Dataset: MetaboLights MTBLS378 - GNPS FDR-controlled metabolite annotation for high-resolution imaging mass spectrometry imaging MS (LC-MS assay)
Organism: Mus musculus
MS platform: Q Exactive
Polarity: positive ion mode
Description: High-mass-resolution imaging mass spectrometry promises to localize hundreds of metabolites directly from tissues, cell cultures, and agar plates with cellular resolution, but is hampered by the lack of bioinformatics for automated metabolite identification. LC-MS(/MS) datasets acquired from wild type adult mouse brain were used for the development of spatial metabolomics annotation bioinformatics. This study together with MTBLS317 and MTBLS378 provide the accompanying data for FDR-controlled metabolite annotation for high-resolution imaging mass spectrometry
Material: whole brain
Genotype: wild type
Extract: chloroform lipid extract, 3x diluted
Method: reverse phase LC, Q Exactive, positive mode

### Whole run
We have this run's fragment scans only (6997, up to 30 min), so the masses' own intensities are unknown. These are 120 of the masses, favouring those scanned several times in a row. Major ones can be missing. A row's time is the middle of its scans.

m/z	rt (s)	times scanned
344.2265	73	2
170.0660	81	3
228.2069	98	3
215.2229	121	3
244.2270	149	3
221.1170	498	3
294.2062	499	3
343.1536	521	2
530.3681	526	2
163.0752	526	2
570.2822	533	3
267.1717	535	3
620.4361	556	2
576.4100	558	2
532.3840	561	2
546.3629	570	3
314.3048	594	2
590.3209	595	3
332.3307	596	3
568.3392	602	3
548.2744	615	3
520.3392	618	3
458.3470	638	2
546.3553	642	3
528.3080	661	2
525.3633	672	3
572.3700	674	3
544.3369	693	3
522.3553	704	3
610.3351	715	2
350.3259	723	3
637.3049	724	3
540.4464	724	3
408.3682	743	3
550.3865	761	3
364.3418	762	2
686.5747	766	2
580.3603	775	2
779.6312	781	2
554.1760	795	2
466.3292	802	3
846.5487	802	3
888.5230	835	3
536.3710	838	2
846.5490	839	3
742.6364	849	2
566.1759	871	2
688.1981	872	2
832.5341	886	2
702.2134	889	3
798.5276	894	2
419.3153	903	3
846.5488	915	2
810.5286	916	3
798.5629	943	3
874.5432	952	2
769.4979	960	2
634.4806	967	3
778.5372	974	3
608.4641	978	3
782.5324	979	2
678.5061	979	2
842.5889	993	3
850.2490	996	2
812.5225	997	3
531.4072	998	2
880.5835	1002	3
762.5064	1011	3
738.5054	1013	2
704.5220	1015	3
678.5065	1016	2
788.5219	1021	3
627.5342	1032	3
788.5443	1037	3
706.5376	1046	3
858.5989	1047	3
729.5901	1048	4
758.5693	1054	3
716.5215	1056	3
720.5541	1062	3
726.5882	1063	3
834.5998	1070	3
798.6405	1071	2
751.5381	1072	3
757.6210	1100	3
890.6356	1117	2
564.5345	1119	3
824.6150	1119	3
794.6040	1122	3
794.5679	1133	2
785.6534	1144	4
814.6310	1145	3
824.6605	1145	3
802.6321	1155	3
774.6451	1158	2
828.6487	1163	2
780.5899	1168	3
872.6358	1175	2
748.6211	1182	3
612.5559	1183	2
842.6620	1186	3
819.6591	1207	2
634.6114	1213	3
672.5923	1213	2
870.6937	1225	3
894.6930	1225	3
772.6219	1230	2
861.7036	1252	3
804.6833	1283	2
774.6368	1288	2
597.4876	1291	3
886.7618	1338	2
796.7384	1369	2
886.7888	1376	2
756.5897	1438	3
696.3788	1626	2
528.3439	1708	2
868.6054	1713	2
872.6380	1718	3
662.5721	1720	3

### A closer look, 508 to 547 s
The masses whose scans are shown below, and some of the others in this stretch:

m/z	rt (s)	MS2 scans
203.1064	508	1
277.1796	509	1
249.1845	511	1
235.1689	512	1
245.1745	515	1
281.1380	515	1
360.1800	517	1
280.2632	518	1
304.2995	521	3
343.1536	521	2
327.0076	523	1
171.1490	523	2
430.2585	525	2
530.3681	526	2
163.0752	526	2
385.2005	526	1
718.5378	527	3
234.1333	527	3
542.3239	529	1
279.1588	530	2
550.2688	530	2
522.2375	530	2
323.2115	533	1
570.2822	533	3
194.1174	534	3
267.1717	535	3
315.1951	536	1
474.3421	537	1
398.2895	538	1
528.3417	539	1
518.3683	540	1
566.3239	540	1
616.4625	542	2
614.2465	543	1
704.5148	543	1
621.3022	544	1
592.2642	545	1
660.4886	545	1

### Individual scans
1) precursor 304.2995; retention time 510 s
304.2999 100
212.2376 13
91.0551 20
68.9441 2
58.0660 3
[M]+ of C21H38N: Benzododecinium, CCCCCCCCCCCC[N+](C)(C)Cc1ccccc1, or an isomer much like it. Class: Benzene and substituted derivatives.
Peak formulas, by exact mass: 58.0660: C3H8N+; 91.0551: C7H7+; 212.2376: C14H30N+ (loss of C7H8); 304.2999: C21H38N+ (precursor)

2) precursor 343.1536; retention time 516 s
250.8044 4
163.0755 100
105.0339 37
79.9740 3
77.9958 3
Composition C20H23O5+; not identified further.
Peak formulas, by exact mass: 105.0339: C7H5O+; 163.0755: C10H11O2+

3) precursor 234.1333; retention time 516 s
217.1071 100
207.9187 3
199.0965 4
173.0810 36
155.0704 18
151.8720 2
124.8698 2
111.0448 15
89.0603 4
Composition C10H20NO5+; not identified further.
Peak formulas, by exact mass: 89.0603: C4H9O2+; 111.0448: C6H7O2+; 155.0704: C8H11O3+; 173.0810: C8H13O4+ (loss of C2H7NO); 217.1071: C10H17O5+ (loss of NH3)

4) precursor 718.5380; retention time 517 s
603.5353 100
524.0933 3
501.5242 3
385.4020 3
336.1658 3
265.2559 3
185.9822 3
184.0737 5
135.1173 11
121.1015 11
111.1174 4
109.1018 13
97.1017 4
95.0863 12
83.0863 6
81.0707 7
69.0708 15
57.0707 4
Composition C39H77NO8P+; not identified further. Class: Glycerophospholipids.
Peak formulas, by exact mass: 69.0708: C5H9+; 81.0707: C6H9+; 83.0863: C6H11+; 95.0863: C7H11+; 97.1017: C7H13+; 109.1018: C8H13+; 111.1174: C8H15+; 121.1015: C9H13+; 135.1173: C10H15+

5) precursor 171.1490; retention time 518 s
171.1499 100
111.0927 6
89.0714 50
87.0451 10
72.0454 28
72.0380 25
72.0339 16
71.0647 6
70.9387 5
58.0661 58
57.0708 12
Likely formula C9H18N2O ([M+H]+, ion C9H19N2O+).
Peak formulas, by exact mass: 57.0708: C4H9+; 58.0661: C3H8N+; 72.0454: C3H6NO+ (loss of C6H13N); 89.0714: C3H9N2O+ (loss of C6H10); 111.0927: C6H11N2+ (loss of C3H8O); 171.1499: C9H19N2O+ (precursor)
Ranked candidates for C9H18N2O [M+H]+: N-ethyl-4,4,6-trimethyl-1,3-oxazinan-2-imine, CCN=C1NC(C)(C)CC(C)O1: 0.12; 3-Cyclohexyl-1,1-dimethylurea, CN(C)C(=O)NC1CCCCC1: 0.06; CC1(C)CC(=NO)CC(C)(C)N1: 0.03; other: 0.79

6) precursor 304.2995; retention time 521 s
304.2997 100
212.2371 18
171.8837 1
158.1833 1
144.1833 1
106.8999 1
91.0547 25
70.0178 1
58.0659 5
[M]+ of C21H38N: Benzododecinium, CCCCCCCCCCCC[N+](C)(C)Cc1ccccc1, or an isomer much like it. Class: Benzene and substituted derivatives.
Peak formulas, by exact mass: 58.0659: C3H8N+; 91.0547: C7H7+; 304.2997: C21H38N+ (precursor)

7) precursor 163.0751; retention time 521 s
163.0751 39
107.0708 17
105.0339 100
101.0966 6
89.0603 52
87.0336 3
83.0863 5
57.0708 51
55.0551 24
Composition C10H11O2+; not identified further.
Peak formulas, by exact mass: 55.0551: C4H7+; 105.0339: C7H5O+ (loss of C3H6O); 163.0751: C10H11O2+ (precursor)

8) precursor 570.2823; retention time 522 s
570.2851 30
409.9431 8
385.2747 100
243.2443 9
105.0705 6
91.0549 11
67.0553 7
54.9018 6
Composition C28H45NO9P+; not identified further. Class: Glycerophospholipids.
Peak formulas, by exact mass: 67.0553: C5H7+; 91.0549: C7H7+; 105.0705: C8H9+; 385.2747: C25H37O3+; 570.2851: C28H45NO9P+ (precursor)

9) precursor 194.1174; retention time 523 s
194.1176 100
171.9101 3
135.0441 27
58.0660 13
Likely formula C11H15NO2 ([M+H]+, ion C11H16NO2+).
Peak formulas, by exact mass: 58.0660: C3H8N+; 135.0441: C8H7O2+ (loss of C3H9N); 194.1176: C11H16NO2+ (precursor)
Ranked candidates for C11H15NO2 [M+H]+: 1,3-Benzodioxolylbutanamine, CCC(N)Cc1ccc2c(c1)OCO2: 0.37; 3-[[ethyl(methyl)amino]methyl]benzoic acid, CCN(C)Cc1cccc(C(=O)O)c1: 0.07; CNC(C)Cc1cccc(C(=O)O)c1 (in silico): 0.03; other: 0.53

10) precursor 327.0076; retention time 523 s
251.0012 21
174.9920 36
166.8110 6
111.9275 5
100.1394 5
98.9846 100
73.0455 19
Ion formula probably C9H19Cl3O4P+.
Peak formulas, by exact mass: 174.9920: C3H9ClO4P+
Ranked candidates for C9H18Cl3O4P [M+H]+: Tris(2-chloropropyl) phosphate, CC(Cl)COP(=O)(OCC(C)Cl)OCC(C)Cl: 0.19; Tris(1-chloro-2-propyl)phosphate, CC(CCl)OP(=O)(OC(C)CCl)OC(C)CCl: 0.17; bis(1-chloropropan-2-yl) 2-chloropropyl phosphate, CC(Cl)COP(=O)(OC(C)CCl)OC(C)CCl: 0.06; 1-chloropropan-2-yl bis(2-chloropropyl) phosphate, CC(Cl)COP(=O)(OCC(C)Cl)OC(C)CCl: 0.04; Tris(3-chloropropyl) phosphate, O=P(OCCCCl)(OCCCCl)OCCCCl: 0.04; other: 0.50

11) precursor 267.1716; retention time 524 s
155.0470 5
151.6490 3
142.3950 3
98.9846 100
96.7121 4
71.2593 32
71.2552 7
Composition C12H28O4P+; not identified further. Class: Organic phosphoric acids and derivatives.
Peak formulas, by exact mass: 98.9846: H4O4P+; 155.0470: C4H12O4P+
Ranked candidates for C12H27O4P [M+H]+: Tributyl phosphate, CCCCOP(=O)(OCCCC)OCCCC: 0.22; Triisobutyl phosphate, CC(C)COP(=O)(OCC(C)C)OCC(C)C: 0.05; other: 0.73

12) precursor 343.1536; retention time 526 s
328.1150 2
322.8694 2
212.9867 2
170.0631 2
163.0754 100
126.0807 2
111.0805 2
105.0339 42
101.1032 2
Composition C20H23O5+; not identified further. Class: Benzene and substituted derivatives.
Peak formulas, by exact mass: 105.0339: C7H5O+; 163.0754: C10H11O2+

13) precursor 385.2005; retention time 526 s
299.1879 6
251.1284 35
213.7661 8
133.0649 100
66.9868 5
Ion formula probably C23H29O5+.
Peak formulas, by exact mass: 133.0649: C9H9O+; 251.1284: C14H19O4+

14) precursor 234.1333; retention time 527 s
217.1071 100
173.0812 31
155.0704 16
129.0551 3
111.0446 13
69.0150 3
Composition C10H20NO5+; not identified further.
Peak formulas, by exact mass: 111.0446: C6H7O2+; 155.0704: C8H11O3+; 173.0812: C8H13O4+ (loss of C2H7NO); 217.1071: C10H17O5+ (loss of NH3)

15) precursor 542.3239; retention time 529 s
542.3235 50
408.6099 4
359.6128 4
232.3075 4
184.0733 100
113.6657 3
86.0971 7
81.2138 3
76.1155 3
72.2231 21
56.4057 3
Likely the lipid LPC 20:5 (C28H48NO7P, [M+H]+).
Peak formulas, by exact mass: 86.0971: C5H12N+; 542.3235: C28H49NO7P+ (precursor)

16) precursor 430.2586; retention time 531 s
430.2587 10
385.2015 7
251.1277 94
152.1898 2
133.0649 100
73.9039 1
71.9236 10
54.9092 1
Formula candidates: C25H36NO5+, score 0.82. The first would be C25H35NO5 as [M+H]+. Assuming C25H36NO5+: assigned ions: 385.2015 C23H29O5+, 251.1277 C14H19O4+, 133.0649 C9H9O+. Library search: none.

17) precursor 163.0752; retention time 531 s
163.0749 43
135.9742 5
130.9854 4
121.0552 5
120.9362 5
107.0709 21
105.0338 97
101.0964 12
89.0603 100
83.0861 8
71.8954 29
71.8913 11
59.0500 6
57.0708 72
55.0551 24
Ion formula probably C10H11O2+. This spectrum alone may not be enough to confirm it.

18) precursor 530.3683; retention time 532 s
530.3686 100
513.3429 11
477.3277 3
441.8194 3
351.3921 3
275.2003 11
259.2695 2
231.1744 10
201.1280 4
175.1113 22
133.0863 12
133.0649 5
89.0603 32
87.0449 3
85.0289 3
Mass differences fit NH3 to 513.3429. Small ions: 133.0863 C6H13O3+, 89.0603 C4H9O2+, 87.0449 C4H7O2+, 85.0289 C4H5O2+. No formula scored well. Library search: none.

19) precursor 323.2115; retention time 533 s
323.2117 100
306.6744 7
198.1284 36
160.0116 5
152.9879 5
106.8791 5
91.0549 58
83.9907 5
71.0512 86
Likely formula C21H26N2O ([M+H]+, ion C21H27N2O+).
Peak formulas, by exact mass: 91.0549: C7H7+; 198.1284: C14H16N+; 323.2117: C21H27N2O+ (precursor)
Ranked candidates for C21H26N2O [M+H]+: CCC(=O)N(c1ccccc1)C1CCN(Cc2ccccc2)CC1: 0.44; 3-Cyclohexyl-1,1-dibenzylurea, O=C(NC1CCCCC1)N(Cc1ccccc1)Cc1ccccc1: 0.09; other: 0.47

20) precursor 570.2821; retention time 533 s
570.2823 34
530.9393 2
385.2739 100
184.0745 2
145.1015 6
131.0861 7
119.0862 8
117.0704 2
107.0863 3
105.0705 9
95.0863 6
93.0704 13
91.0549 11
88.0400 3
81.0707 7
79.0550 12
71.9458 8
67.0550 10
Level 3: C28H44NO9P | [M+H]+ | LPS 22:6 or isomer. Compound class: lysophosphatidylserine.
Peak formulas, by exact mass: 91.0549: C7H7+; 93.0704: C7H9+; 95.0863: C7H11+; 105.0705: C8H9+; 107.0863: C8H11+; 117.0704: C9H9+; 119.0862: C9H11+; 131.0861: C10H11+; 145.1015: C11H13+; 570.2823: C28H45NO9P+ (precursor)

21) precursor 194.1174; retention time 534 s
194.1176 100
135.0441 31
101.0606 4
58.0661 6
Likely formula C11H15NO2 ([M+H]+, ion C11H16NO2+).
Peak formulas, by exact mass: 58.0661: C3H8N+; 101.0606: C5H9O2+ (loss of C6H7N); 135.0441: C8H7O2+ (loss of C3H9N); 194.1176: C11H16NO2+ (precursor)
Ranked candidates for C11H15NO2 [M+H]+: 1,3-Benzodioxolylbutanamine, CCC(N)Cc1ccc2c(c1)OCO2: 0.11; CNC(C)Cc1cccc(C(=O)O)c1 (in silico): 0.07; CCC(N)Cc1ccc2cc1OCO2: 0.05; other: 0.77

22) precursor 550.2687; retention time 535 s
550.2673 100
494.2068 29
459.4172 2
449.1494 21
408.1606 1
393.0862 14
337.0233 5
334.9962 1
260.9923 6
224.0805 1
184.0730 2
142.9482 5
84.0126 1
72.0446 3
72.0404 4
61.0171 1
Mass differences fit C4H8 to 494.2068. Small ions: 72.0446 C3H6NO+. No formula scored well. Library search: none.

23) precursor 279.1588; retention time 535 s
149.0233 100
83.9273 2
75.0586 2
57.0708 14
[M+H]+ of C16H22O4; a weak lead is Diisobutyl phthalate, CC(C)COC(=O)c1ccccc1C(=O)OCC(C)C or something close to it. Class: Benzene and substituted derivatives.
Peak formulas, by exact mass: 57.0708: C4H9+; 149.0233: C8H5O3+

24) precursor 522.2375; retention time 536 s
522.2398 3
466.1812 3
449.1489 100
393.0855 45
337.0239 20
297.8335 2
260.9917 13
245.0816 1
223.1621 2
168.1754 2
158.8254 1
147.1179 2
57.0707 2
Formula candidates: C23H40NO10S+, score 0.37. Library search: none.

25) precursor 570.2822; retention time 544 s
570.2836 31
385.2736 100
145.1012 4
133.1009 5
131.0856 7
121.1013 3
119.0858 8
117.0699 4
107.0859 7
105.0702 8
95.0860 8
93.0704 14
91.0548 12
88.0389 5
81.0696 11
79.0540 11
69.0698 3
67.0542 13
Tentative: LPS 22:6 (C28H44NO9P, [M+H]+). Compound class: lysophosphatidylserine.
Peak formulas, by exact mass: 91.0548: C7H7+; 93.0704: C7H9+; 95.0860: C7H11+; 105.0702: C8H9+; 107.0859: C8H11+; 117.0699: C9H9+; 119.0858: C9H11+; 121.1013: C9H13+; 131.0856: C10H11+; 133.1009: C10H13+; 145.1012: C11H13+; 570.2836: C28H45NO9P+ (precursor)

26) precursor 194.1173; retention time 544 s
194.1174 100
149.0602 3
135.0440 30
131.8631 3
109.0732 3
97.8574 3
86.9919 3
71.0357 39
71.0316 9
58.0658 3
Ion formula probably C11H16NO2+.

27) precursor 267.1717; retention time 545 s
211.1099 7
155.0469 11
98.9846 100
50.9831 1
Best structure, with high confidence: Tributyl phosphate, CCCCOP(=O)(OCCCC)OCCCC (C12H27O4P, [M+H]+). Class: Organic phosphoric acids and derivatives.
Peak formulas, by exact mass: 98.9846: H4O4P+; 155.0469: C4H12O4P+; 211.1099: C8H20O4P+ (piece *OP(=O)(OCCCC)OCCCC)
Ranked candidates for C12H27O4P [M+H]+: Tributyl phosphate, CCCCOP(=O)(OCCCC)OCCCC: 0.92; other: 0.08

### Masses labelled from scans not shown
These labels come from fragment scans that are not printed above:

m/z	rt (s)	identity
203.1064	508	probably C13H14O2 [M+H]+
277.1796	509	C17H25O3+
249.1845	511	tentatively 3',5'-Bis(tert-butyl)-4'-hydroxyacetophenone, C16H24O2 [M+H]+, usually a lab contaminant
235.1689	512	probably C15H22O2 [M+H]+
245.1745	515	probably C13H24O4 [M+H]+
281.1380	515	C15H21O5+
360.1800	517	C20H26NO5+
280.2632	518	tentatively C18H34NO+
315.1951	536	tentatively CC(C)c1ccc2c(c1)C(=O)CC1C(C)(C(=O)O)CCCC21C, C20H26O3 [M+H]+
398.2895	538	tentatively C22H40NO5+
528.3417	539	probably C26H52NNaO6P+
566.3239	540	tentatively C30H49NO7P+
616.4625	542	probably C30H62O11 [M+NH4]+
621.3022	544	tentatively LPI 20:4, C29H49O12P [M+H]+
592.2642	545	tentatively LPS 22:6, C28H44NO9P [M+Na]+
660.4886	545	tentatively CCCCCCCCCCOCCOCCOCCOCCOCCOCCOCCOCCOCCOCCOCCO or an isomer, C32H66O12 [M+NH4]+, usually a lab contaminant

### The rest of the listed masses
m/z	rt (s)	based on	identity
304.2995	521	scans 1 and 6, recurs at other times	Benzododecinium or an isomer, C21H38N [M]+, usually a lab contaminant (perhaps background, or a peak's tail)
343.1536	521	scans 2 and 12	C20H23O5+
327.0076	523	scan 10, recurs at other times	tentatively C9H19Cl3O4P+ (perhaps background, or a peak's tail)
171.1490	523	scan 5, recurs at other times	probably C9H18N2O [M+H]+ (perhaps background, or a peak's tail)
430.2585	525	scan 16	no label
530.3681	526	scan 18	no label
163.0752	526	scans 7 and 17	C10H11O2+
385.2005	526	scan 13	tentatively C23H29O5+
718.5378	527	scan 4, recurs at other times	C39H77NO8P+ (perhaps background, or a peak's tail)
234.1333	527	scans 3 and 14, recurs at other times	C10H20NO5+ (perhaps background, or a peak's tail)
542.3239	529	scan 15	likely LPC 20:5, C28H48NO7P [M+H]+
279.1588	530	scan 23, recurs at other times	tentatively Diisobutyl phthalate or an isomer, C16H22O4 [M+H]+, usually a lab contaminant (perhaps background, or a peak's tail)
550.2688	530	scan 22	no label
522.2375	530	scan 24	no label
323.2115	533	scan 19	probably C21H26N2O [M+H]+
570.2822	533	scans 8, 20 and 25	tentatively LPS 22:6 or an isomer, C28H44NO9P [M+H]+
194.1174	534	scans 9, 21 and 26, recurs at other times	probably C11H15NO2 [M+H]+ (perhaps background, or a peak's tail)
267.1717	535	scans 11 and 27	Tributyl phosphate, C12H27O4P [M+H]+, usually a lab contaminant
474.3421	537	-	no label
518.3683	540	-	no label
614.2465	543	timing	probably [M+2Na-H]+ of the molecule that gives 592.2642 (tentatively LPS 22:6)
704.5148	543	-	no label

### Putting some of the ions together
- At 545 s, 2 masses probably come from one molecule, tentatively LPS 22:6 (C28H44NO9P): 592.2642 [M+Na]+ and 614.2465 [M+2Na-H]+.